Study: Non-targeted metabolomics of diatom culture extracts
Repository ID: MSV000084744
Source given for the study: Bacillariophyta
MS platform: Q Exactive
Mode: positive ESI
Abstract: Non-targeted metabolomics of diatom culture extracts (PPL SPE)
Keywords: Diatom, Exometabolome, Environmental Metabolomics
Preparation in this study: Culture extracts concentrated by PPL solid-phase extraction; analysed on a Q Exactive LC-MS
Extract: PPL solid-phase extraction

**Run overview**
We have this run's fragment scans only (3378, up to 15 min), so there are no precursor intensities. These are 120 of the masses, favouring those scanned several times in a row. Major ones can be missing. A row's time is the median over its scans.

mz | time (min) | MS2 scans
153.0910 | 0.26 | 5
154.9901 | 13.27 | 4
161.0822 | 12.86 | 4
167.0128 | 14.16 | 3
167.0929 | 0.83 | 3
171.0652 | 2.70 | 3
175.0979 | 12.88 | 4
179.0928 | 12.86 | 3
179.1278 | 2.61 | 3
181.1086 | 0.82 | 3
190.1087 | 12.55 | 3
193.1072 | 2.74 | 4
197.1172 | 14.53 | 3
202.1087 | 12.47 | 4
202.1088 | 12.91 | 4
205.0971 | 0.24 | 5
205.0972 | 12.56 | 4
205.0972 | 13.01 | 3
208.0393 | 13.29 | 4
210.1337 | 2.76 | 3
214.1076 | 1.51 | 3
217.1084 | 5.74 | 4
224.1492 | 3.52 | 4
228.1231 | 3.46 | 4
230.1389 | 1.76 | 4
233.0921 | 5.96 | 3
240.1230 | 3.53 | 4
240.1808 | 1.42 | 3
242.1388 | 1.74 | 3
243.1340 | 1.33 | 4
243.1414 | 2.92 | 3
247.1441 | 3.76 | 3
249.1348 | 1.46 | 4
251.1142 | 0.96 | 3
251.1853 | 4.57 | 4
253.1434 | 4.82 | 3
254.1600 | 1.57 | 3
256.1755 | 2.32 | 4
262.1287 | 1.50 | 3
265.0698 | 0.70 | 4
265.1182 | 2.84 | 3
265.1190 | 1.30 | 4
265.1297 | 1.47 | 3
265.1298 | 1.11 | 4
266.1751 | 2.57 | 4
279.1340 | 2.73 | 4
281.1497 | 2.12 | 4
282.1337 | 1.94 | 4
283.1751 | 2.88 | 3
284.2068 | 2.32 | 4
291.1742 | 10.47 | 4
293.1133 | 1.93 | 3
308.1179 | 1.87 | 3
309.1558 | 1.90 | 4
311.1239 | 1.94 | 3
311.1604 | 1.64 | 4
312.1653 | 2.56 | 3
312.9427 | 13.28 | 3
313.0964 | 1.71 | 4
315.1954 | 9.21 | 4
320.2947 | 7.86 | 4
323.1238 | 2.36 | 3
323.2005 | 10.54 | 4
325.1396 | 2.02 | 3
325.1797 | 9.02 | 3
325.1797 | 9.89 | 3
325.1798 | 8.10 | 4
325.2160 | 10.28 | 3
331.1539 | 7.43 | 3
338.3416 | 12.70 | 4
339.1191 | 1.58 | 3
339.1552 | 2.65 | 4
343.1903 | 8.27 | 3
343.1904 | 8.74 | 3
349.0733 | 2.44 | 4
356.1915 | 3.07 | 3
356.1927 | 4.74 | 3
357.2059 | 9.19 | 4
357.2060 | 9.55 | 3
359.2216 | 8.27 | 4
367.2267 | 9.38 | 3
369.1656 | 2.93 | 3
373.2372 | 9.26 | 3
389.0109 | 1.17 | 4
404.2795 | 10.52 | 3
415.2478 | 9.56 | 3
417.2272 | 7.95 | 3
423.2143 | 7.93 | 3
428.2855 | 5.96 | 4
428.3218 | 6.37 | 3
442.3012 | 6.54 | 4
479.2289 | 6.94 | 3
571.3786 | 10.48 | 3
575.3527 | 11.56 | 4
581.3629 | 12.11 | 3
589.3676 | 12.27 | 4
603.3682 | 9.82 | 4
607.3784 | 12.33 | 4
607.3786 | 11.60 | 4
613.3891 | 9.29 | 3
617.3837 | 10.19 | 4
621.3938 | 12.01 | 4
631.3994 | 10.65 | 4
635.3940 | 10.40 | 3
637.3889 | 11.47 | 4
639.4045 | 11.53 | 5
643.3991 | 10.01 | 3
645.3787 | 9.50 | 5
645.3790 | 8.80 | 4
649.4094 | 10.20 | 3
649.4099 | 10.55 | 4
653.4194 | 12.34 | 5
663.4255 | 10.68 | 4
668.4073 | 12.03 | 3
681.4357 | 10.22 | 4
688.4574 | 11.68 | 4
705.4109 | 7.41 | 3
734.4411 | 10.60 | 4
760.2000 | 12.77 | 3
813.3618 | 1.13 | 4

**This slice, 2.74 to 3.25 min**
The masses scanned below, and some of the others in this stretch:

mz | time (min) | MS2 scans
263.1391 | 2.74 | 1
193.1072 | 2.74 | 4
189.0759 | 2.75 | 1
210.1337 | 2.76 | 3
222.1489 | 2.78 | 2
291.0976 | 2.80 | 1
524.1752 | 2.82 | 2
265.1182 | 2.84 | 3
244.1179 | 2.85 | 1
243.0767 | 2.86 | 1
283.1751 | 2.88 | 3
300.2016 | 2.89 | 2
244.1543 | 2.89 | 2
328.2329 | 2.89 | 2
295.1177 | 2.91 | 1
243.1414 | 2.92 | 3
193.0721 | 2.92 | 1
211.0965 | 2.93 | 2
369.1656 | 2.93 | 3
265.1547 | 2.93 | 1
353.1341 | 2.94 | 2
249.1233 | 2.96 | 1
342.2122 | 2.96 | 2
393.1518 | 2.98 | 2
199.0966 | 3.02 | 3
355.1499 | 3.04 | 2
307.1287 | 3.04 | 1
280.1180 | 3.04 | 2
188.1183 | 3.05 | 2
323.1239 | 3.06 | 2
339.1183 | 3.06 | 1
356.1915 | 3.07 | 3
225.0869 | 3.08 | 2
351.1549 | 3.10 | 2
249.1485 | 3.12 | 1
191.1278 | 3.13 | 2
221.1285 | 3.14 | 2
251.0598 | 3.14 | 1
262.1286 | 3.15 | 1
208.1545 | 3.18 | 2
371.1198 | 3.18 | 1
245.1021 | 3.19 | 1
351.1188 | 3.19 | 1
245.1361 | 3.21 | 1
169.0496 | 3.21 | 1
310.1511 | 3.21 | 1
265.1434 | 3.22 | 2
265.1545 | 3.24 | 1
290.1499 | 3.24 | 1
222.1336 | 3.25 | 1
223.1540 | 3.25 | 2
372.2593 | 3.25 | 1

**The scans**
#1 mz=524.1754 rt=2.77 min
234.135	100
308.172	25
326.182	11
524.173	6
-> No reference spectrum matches. No confident formula.

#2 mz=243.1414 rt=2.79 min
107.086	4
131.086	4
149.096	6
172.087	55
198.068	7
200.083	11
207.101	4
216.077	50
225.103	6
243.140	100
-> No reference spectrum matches. No confident formula. Low-mass fragments fit 107.086 C8H11+.

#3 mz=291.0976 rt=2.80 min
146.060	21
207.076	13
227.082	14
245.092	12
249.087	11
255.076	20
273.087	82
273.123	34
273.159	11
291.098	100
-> Ion C14H15N2O5+, likely [M+H]+ of C14H14N2O5; structure open.
Fragment ions:
m/z 146.060 C9H8NO+
m/z 207.076 C10H11N2O3+
m/z 227.082 C13H11N2O2+
m/z 245.092 C13H13N2O3+
m/z 249.087 C12H13N2O4+
m/z 255.076 C14H11N2O3+
m/z 273.087 C14H13N2O4+
m/z 291.098 C14H15N2O5+ precursor

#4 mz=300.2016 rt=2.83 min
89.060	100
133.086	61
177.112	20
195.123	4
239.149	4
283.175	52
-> Best structure, with high confidence: Hexaethylene glycol, OCCOCCOCCOCCOCCOCCO (C12H26O7, [M+NH4]+).
Fragment ions:
m/z 89.060 C4H9O2+ (*CCOCCO)
m/z 283.175 C12H27O7+
Possible structures for C12H26O7 [M+NH4]+ (probability):
0.95 Hexaethylene glycol, OCCOCCOCCOCCOCCOCCO
0.05 none of these

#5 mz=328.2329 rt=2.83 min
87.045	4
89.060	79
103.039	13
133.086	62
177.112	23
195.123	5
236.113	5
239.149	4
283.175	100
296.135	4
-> Tentatively CCOCCOCCOCCOCCOCCOCCO (C14H30O7, [M+NH4]+).
Fragment ions:
m/z 87.045 C4H7O2+
m/z 89.060 C4H9O2+
m/z 103.039 C4H7O3+
m/z 177.112 C8H17O4+
m/z 195.123 C8H19O5+
m/z 239.149 C10H23O6+
m/z 283.175 C12H27O7+
Possible structures for C14H30O7 [M+NH4]+ (probability):
0.61 CCOCCOCCOCCOCCOCCOCCO
0.39 none of these

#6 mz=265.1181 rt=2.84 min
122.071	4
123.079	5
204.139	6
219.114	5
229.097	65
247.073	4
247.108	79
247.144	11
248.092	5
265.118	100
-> Ion formula C13H17N2O4+; adduct and structure open.
Fragment ions:
m/z 229.097 C13H13N2O2+
m/z 247.108 C13H15N2O3+
m/z 248.092 C13H14NO4+
m/z 265.118 C13H17N2O4+ precursor

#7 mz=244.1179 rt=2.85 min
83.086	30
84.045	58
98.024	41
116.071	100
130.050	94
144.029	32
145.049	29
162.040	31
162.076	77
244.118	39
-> Formula only (level 4): C11H17NO5, [M+H]+.
Fragment ions:
m/z 83.086 C6H11+
m/z 84.045 C4H6NO+
m/z 98.024 C4H4NO2+
m/z 116.071 C5H10NO2+
m/z 130.050 C5H8NO3+
m/z 144.029 C5H6NO4+
m/z 145.049 C6H9O4+
m/z 162.040 C5H8NO5+
m/z 162.076 C6H12NO4+
m/z 244.118 C11H18NO5+ precursor

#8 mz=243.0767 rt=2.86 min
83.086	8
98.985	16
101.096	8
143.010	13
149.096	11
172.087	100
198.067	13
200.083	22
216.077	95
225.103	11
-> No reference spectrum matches. No confident formula. Low-mass fragments fit 101.096 C6H13O+, 83.086 C6H11+.

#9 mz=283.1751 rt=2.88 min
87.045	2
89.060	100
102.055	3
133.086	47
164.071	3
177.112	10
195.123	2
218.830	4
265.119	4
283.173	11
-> Elutes with scan 4, and together they fit one molecule, C12H26O7, as [M+NH4]+ there and [M+H]+ here. Putatively Hexaethylene glycol (C12H26O7, [M+H]+): OCCOCCOCCOCCOCCOCCO.
Fragment ions:
m/z 87.045 C4H7O2+
m/z 89.060 C4H9O2+ (*CCOCCO)
m/z 177.112 C8H17O4+ (*CCOCCOCCOCCO)
m/z 195.123 C8H19O5+ (*OCCOCCOCCOCCO)
m/z 283.173 C12H27O7+ precursor

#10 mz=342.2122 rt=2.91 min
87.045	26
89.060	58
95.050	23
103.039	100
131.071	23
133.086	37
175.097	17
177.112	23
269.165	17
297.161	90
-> [M+NH4]+ of C14H28O8; a weak lead is CCOC(=O)COCCOCCOCCOCCOCCO or something close to it.
Fragment ions:
m/z 87.045 C4H7O2+
m/z 89.060 C4H9O2+
m/z 95.050 C6H7O+
m/z 103.039 C4H7O3+
m/z 131.071 C6H11O3+
m/z 175.097 C8H15O4+
m/z 177.112 C8H17O4+
Possible structures for C14H28O8 [M+NH4]+ (probability):
0.42 CCOC(=O)COCCOCCOCCOCCOCCO
0.58 none of these

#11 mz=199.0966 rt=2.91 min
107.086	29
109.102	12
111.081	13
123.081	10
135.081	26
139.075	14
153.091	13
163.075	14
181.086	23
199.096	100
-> Ion C10H15O4+, likely [M+H]+ of C10H14O4; structure open.
Fragment ions:
m/z 107.086 C8H11+
m/z 109.102 C8H13+
m/z 111.081 C7H11O+
m/z 139.075 C8H11O2+
m/z 153.091 C9H13O2+
m/z 163.075 C10H11O2+
m/z 181.086 C10H13O3+
m/z 199.096 C10H15O4+ precursor

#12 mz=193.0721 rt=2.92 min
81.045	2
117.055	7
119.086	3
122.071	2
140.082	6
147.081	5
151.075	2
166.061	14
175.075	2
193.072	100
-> Tentative composition C8H9N4O2+. This spectrum alone may not be enough to confirm it.

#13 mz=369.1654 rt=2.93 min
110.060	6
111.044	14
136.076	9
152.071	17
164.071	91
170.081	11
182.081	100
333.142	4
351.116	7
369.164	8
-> Tentative composition C17H25N2O7+. A better scan would help confirm this.
Fragment ions:
m/z 110.060 C6H8NO+
m/z 111.044 C6H7O2+
m/z 136.076 C8H10NO+
m/z 152.071 C8H10NO2+
m/z 164.071 C9H10NO2+
m/z 170.081 C8H12NO3+
m/z 182.081 C9H12NO3+
m/z 369.164 C17H25N2O7+ precursor

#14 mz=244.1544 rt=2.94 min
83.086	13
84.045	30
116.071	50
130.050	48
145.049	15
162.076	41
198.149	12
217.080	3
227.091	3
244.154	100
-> Ion formula C12H22NO4+; adduct and structure open.
Fragment ions:
m/z 83.086 C6H11+
m/z 84.045 C4H6NO+
m/z 116.071 C5H10NO2+
m/z 130.050 C5H8NO3+
m/z 145.049 C6H9O4+
m/z 162.076 C6H12NO4+
m/z 198.149 C11H20NO2+
m/z 244.154 C12H22NO4+ precursor

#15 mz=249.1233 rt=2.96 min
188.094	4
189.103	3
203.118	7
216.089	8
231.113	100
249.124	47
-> Ion C13H17N2O3+, likely [M+H]+ of C13H16N2O3; structure open.
Fragment ions:
m/z 203.118 C12H15N2O+
m/z 231.113 C13H15N2O2+
m/z 249.124 C13H17N2O3+ precursor
Possible structures for C13H16N2O3 [M+H]+ (probability):
0.05 Cc1c(N)c(O)c2c(C)c3n(c2c1O)CCC3O
0.05 Cc1c(CO)c2c(n1C)C(=O)C=C(N(C)C)C2=O
0.03 CC1=C(N2CC2)C(=O)C(CCO)=C(N2CC2)C1=O
0.87 none of these

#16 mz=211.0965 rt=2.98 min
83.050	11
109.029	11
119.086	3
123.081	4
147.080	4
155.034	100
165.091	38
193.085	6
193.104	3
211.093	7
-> Ion C11H15O4+, likely [M+H]+ of C11H14O4; structure open.
Fragment ions:
m/z 83.050 C5H7O+
m/z 109.029 C6H5O2+
m/z 147.080 C10H11O+
m/z 155.034 C7H7O4+
m/z 165.091 C10H13O2+

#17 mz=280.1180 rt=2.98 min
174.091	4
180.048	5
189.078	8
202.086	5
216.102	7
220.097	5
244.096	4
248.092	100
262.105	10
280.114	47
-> Ion formula C14H18NO5+; adduct and structure open.
Fragment ions:
m/z 202.086 C12H12NO2+
m/z 216.102 C13H14NO2+
m/z 220.097 C12H14NO3+
m/z 248.092 C13H14NO4+

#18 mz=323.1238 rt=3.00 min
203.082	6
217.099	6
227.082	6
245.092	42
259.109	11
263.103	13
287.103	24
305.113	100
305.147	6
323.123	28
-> Ion C15H19N2O6+, likely [M+H]+ of C15H18N2O6; structure open.
Fragment ions:
m/z 203.082 C11H11N2O2+
m/z 227.082 C13H11N2O2+
m/z 245.092 C13H13N2O3+
m/z 259.109 C14H15N2O3+
m/z 263.103 C13H15N2O4+
m/z 287.103 C15H15N2O4+
m/z 305.113 C15H17N2O5+
m/z 323.123 C15H19N2O6+ precursor

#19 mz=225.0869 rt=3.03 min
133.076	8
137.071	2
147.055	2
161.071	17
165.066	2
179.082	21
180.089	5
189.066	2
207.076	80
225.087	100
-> Ion C10H13N2O4+, likely [M+H]+ of C10H12N2O4; structure open.
Fragment ions:
m/z 133.076 C8H9N2+
m/z 161.071 C9H9N2O+
m/z 179.082 C9H11N2O2+
m/z 207.076 C10H11N2O3+
m/z 225.087 C10H13N2O4+ precursor
Possible structures for C10H12N2O4 [M+H]+ (probability):
0.28 3-[5-(2-carboxyethyl)pyrazin-2-yl]propanoic acid, O=C(O)CCc1cnc(CCC(=O)O)cn1
0.72 none of these

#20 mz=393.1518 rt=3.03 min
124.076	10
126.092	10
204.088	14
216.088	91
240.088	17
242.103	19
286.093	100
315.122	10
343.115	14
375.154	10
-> Tentative composition C16H21N6O6+.
Fragment ions:
m/z 124.076 C7H10NO+
m/z 126.092 C7H12NO+
m/z 204.088 C9H10N5O+
m/z 216.088 C10H10N5O+
m/z 286.093 C13H12N5O3+
m/z 343.115 C15H15N6O4+
Possible structures for C16H20N6O6 [M+H]+ (probability):
0.25 COC(=O)NC(C(=O)OC)C(O)Cc1c(C)nc2n(C)c3nc[nH]c3c(=O)n12
0.03 COC(Cc1c(C)nc2n(C)c3nc[nH]c3c(=O)n12)C(NC(=O)CO)C(=O)O (in silico)
0.72 none of these

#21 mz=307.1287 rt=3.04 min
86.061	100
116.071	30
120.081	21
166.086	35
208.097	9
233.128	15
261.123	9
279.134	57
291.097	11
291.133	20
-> Ion C15H19N2O5+, likely [M+H]+ of C15H18N2O5; structure open.
Fragment ions:
m/z 86.061 C4H8NO+
m/z 116.071 C5H10NO2+
m/z 120.081 C8H10N+
m/z 166.086 C9H12NO2+
m/z 208.097 C11H14NO3+
m/z 233.128 C13H17N2O2+
m/z 261.123 C14H17N2O3+
m/z 279.134 C14H19N2O4+
m/z 291.097 C14H15N2O5+
Possible structures for C15H18N2O5 [M+H]+ (probability):
0.12 O=CN1CC(O)CC1C(=O)NC(Cc1ccccc1)C(=O)O (in silico)
0.03 O=CNC(Cc1ccccc1)C(=O)N1CC(O)CC1C(=O)O (in silico)
0.85 none of these

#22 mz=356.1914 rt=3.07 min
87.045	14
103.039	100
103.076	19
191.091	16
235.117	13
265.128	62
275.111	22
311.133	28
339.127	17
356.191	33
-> Tentative composition C14H30NO9+.
Fragment ions:
m/z 87.045 C4H7O2+
m/z 103.039 C4H7O3+
m/z 103.076 C5H11O2+
m/z 191.091 C8H15O5+
m/z 235.117 C10H19O6+
m/z 265.128 C11H21O7+
m/z 311.133 C12H23O9+
m/z 356.191 C14H30NO9+ precursor

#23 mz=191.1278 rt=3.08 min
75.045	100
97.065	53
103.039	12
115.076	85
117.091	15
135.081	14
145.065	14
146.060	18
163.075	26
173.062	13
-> Ion formula C9H19O4+; adduct and structure open.
Fragment ions:
m/z 75.045 C3H7O2+
m/z 97.065 C6H9O+
m/z 103.039 C4H7O3+
m/z 115.076 C6H11O2+
m/z 117.091 C6H13O2+

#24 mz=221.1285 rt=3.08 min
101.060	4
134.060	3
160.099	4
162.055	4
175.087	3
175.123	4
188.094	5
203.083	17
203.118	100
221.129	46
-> Ion C12H17N2O2+, likely [M+H]+ of C12H16N2O2; structure open.
Fragment ions:
m/z 101.060 C5H9O2+
m/z 175.123 C11H15N2+
m/z 203.118 C12H15N2O+
m/z 221.129 C12H17N2O2+ precursor

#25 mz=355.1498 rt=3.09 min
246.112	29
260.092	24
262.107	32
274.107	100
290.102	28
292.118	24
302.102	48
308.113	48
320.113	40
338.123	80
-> Ion formula C16H23N2O7+; adduct and structure open.
Fragment ions:
m/z 246.112 C14H16NO3+
m/z 260.092 C14H14NO4+
m/z 262.107 C14H16NO4+
m/z 274.107 C15H16NO4+
m/z 290.102 C15H16NO5+
m/z 292.118 C15H18NO5+
m/z 302.102 C16H16NO5+
m/z 308.113 C15H18NO6+
m/z 320.113 C16H18NO6+
m/z 338.123 C16H20NO7+

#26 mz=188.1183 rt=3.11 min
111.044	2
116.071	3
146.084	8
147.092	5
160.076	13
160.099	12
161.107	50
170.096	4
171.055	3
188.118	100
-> Tentative composition C11H14N3+. This spectrum alone may not be enough to confirm it.
Fragment ions:
m/z 146.084 C9H10N2+•
m/z 147.092 C9H11N2+
m/z 160.099 C10H12N2+•
m/z 161.107 C10H13N2+
m/z 188.118 C11H14N3+ precursor

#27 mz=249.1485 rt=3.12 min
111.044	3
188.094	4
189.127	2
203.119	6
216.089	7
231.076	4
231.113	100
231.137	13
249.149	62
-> Ion C15H21O3+, likely [M+H]+ of C15H20O3; structure open.

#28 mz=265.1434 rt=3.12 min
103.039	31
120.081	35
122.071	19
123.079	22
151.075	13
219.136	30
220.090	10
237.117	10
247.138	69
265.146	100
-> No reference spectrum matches. No confident formula. Low-mass fragments fit 151.075 C9H11O2+, 122.071 C6H8N3+, 120.081 C8H10N+, 103.039 C4H7O3+.

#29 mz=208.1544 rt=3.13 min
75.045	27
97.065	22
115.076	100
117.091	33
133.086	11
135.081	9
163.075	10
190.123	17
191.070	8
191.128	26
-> Ion C9H22NO4+, likely [M+NH4]+ of C9H18O4; structure open.
Fragment ions:
m/z 75.045 C3H7O2+
m/z 97.065 C6H9O+
m/z 115.076 C6H11O2+
m/z 117.091 C6H13O2+
m/z 191.128 C9H19O4+

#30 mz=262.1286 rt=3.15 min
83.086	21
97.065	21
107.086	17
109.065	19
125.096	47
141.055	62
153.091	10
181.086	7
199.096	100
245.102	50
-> Ion C11H20NO6+, likely [M+NH4]+ of C11H16O6; structure open.
Fragment ions:
m/z 83.086 C6H11+
m/z 97.065 C6H9O+
m/z 107.086 C8H11+
m/z 109.065 C7H9O+
m/z 125.096 C8H13O+
m/z 141.055 C7H9O3+
m/z 153.091 C9H13O2+
m/z 181.086 C10H13O3+
m/z 199.096 C10H15O4+
m/z 245.102 C11H17O6+

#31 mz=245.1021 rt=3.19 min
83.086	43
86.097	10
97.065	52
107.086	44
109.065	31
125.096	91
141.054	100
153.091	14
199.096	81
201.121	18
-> Comes out with scan 30, and the two masses fit one molecule, C11H16O6, as [M+NH4]+ there and [M+H]+ here. That would make the ion C11H17O6+.
Fragment ions:
m/z 83.086 C6H11+
m/z 97.065 C6H9O+
m/z 107.086 C8H11+
m/z 109.065 C7H9O+
m/z 125.096 C8H13O+
m/z 141.054 C7H9O3+
m/z 153.091 C9H13O2+
m/z 199.096 C10H15O4+

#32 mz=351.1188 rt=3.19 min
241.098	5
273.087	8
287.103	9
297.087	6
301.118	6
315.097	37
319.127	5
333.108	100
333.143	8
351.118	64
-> Ion C16H19N2O7+, likely [M+H]+ of C16H18N2O7; structure open.
Fragment ions:
m/z 241.098 C14H13N2O2+
m/z 273.087 C14H13N2O4+
m/z 287.103 C15H15N2O4+
m/z 297.087 C16H13N2O4+
m/z 315.097 C16H15N2O5+
m/z 333.108 C16H17N2O6+
m/z 351.118 C16H19N2O7+ precursor

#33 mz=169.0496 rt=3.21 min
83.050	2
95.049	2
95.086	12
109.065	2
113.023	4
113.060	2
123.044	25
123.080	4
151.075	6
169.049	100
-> Ion C8H9O4+, likely [M+H]+ of C8H8O4; structure open.
Fragment ions:
m/z 83.050 C5H7O+
m/z 95.049 C6H7O+
m/z 113.023 C5H5O3+
m/z 113.060 C6H9O2+
m/z 123.044 C7H7O2+
m/z 169.049 C8H9O4+ precursor

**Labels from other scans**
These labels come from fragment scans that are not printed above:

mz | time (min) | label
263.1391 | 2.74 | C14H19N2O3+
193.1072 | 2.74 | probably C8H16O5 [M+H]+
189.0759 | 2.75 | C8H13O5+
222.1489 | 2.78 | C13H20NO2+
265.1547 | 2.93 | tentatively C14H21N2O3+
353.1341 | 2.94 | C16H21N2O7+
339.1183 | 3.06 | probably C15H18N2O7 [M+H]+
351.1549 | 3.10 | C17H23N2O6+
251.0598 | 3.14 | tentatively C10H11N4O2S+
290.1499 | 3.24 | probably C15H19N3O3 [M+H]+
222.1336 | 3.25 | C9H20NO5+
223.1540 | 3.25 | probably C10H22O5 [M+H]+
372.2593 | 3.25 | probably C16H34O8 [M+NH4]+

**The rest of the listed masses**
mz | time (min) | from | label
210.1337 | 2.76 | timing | probably [M+NH4]+ of the molecule that gives 193.1072 (C8H16O5)
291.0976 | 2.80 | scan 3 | probably C14H14N2O5 [M+H]+
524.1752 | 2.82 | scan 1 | not assigned
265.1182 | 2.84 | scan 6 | C13H17N2O4+
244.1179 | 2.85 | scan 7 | probably C11H17NO5 [M+H]+
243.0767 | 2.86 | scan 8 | not assigned
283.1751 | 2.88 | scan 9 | putatively Hexaethylene glycol, C12H26O7 [M+H]+, usually a lab contaminant
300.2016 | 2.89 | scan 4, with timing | probably [M+NH4]+ of the molecule that gives 283.1751 (putatively Hexaethylene glycol), usually a lab contaminant
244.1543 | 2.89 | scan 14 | C12H22NO4+
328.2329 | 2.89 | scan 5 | tentatively CCOCCOCCOCCOCCOCCOCCO, C14H30O7 [M+NH4]+, usually a lab contaminant
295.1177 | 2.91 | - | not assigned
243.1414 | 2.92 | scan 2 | not assigned
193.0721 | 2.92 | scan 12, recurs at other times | tentatively C8H9N4O2+ (perhaps background, or a peak's tail)
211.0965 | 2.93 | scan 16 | probably C11H14O4 [M+H]+
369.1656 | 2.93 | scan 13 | tentatively C17H25N2O7+
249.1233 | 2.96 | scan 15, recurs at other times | probably C13H16N2O3 [M+H]+ (perhaps background, or a peak's tail)
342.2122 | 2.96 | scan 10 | tentatively CCOC(=O)COCCOCCOCCOCCOCCO or an isomer, C14H28O8 [M+NH4]+, usually a lab contaminant
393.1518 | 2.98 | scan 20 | tentatively C16H21N6O6+
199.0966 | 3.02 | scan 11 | probably C10H14O4 [M+H]+
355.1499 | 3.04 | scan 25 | C16H23N2O7+
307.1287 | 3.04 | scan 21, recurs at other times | probably C15H18N2O5 [M+H]+ (perhaps background, or a peak's tail)
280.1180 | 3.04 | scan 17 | C14H18NO5+
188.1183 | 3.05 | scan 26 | tentatively C11H14N3+
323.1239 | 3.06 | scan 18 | probably C15H18N2O6 [M+H]+
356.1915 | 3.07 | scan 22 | tentatively C14H30NO9+
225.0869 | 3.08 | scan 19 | probably C10H12N2O4 [M+H]+
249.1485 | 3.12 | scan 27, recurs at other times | probably C15H20O3 [M+H]+ (perhaps background, or a peak's tail)
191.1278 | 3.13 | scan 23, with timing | probably [M+H]+ of the molecule that gives 208.1545 (C9H18O4)
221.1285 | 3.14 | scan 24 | probably C12H16N2O2 [M+H]+
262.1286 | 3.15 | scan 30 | probably C11H16O6 [M+NH4]+
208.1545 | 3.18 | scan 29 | probably C9H18O4 [M+NH4]+
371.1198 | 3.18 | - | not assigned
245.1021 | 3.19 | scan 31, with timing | probably [M+H]+ of the molecule that gives 262.1286 (C11H16O6)
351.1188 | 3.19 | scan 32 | probably C16H18N2O7 [M+H]+
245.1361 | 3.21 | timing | probably [M+Na]+ of the molecule that gives 223.1540 (C10H22O5)
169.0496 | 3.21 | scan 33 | probably C8H8O4 [M+H]+
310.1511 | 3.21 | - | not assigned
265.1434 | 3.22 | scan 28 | not assigned
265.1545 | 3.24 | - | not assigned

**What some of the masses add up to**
- At 2.74 min, 2 masses probably come from one molecule, C8H16O5: 193.1072 [M+H]+ and 210.1337 [M+NH4]+.
- At 2.88 min, 2 masses probably come from one molecule, putatively Hexaethylene glycol (C12H26O7), usually a lab contaminant: 283.1751 [M+H]+ and 300.2016 [M+NH4]+.
- At 3.15 min, 2 masses probably come from one molecule, C11H16O6: 262.1286 [M+NH4]+ and 245.1021 [M+H]+.
- At 3.18 min, 2 masses probably come from one molecule, C9H18O4: 208.1545 [M+NH4]+ and 191.1278 [M+H]+.
- At 3.25 min, 2 masses probably come from one molecule, C10H22O5: 223.1540 [M+H]+ and 245.1361 [M+Na]+.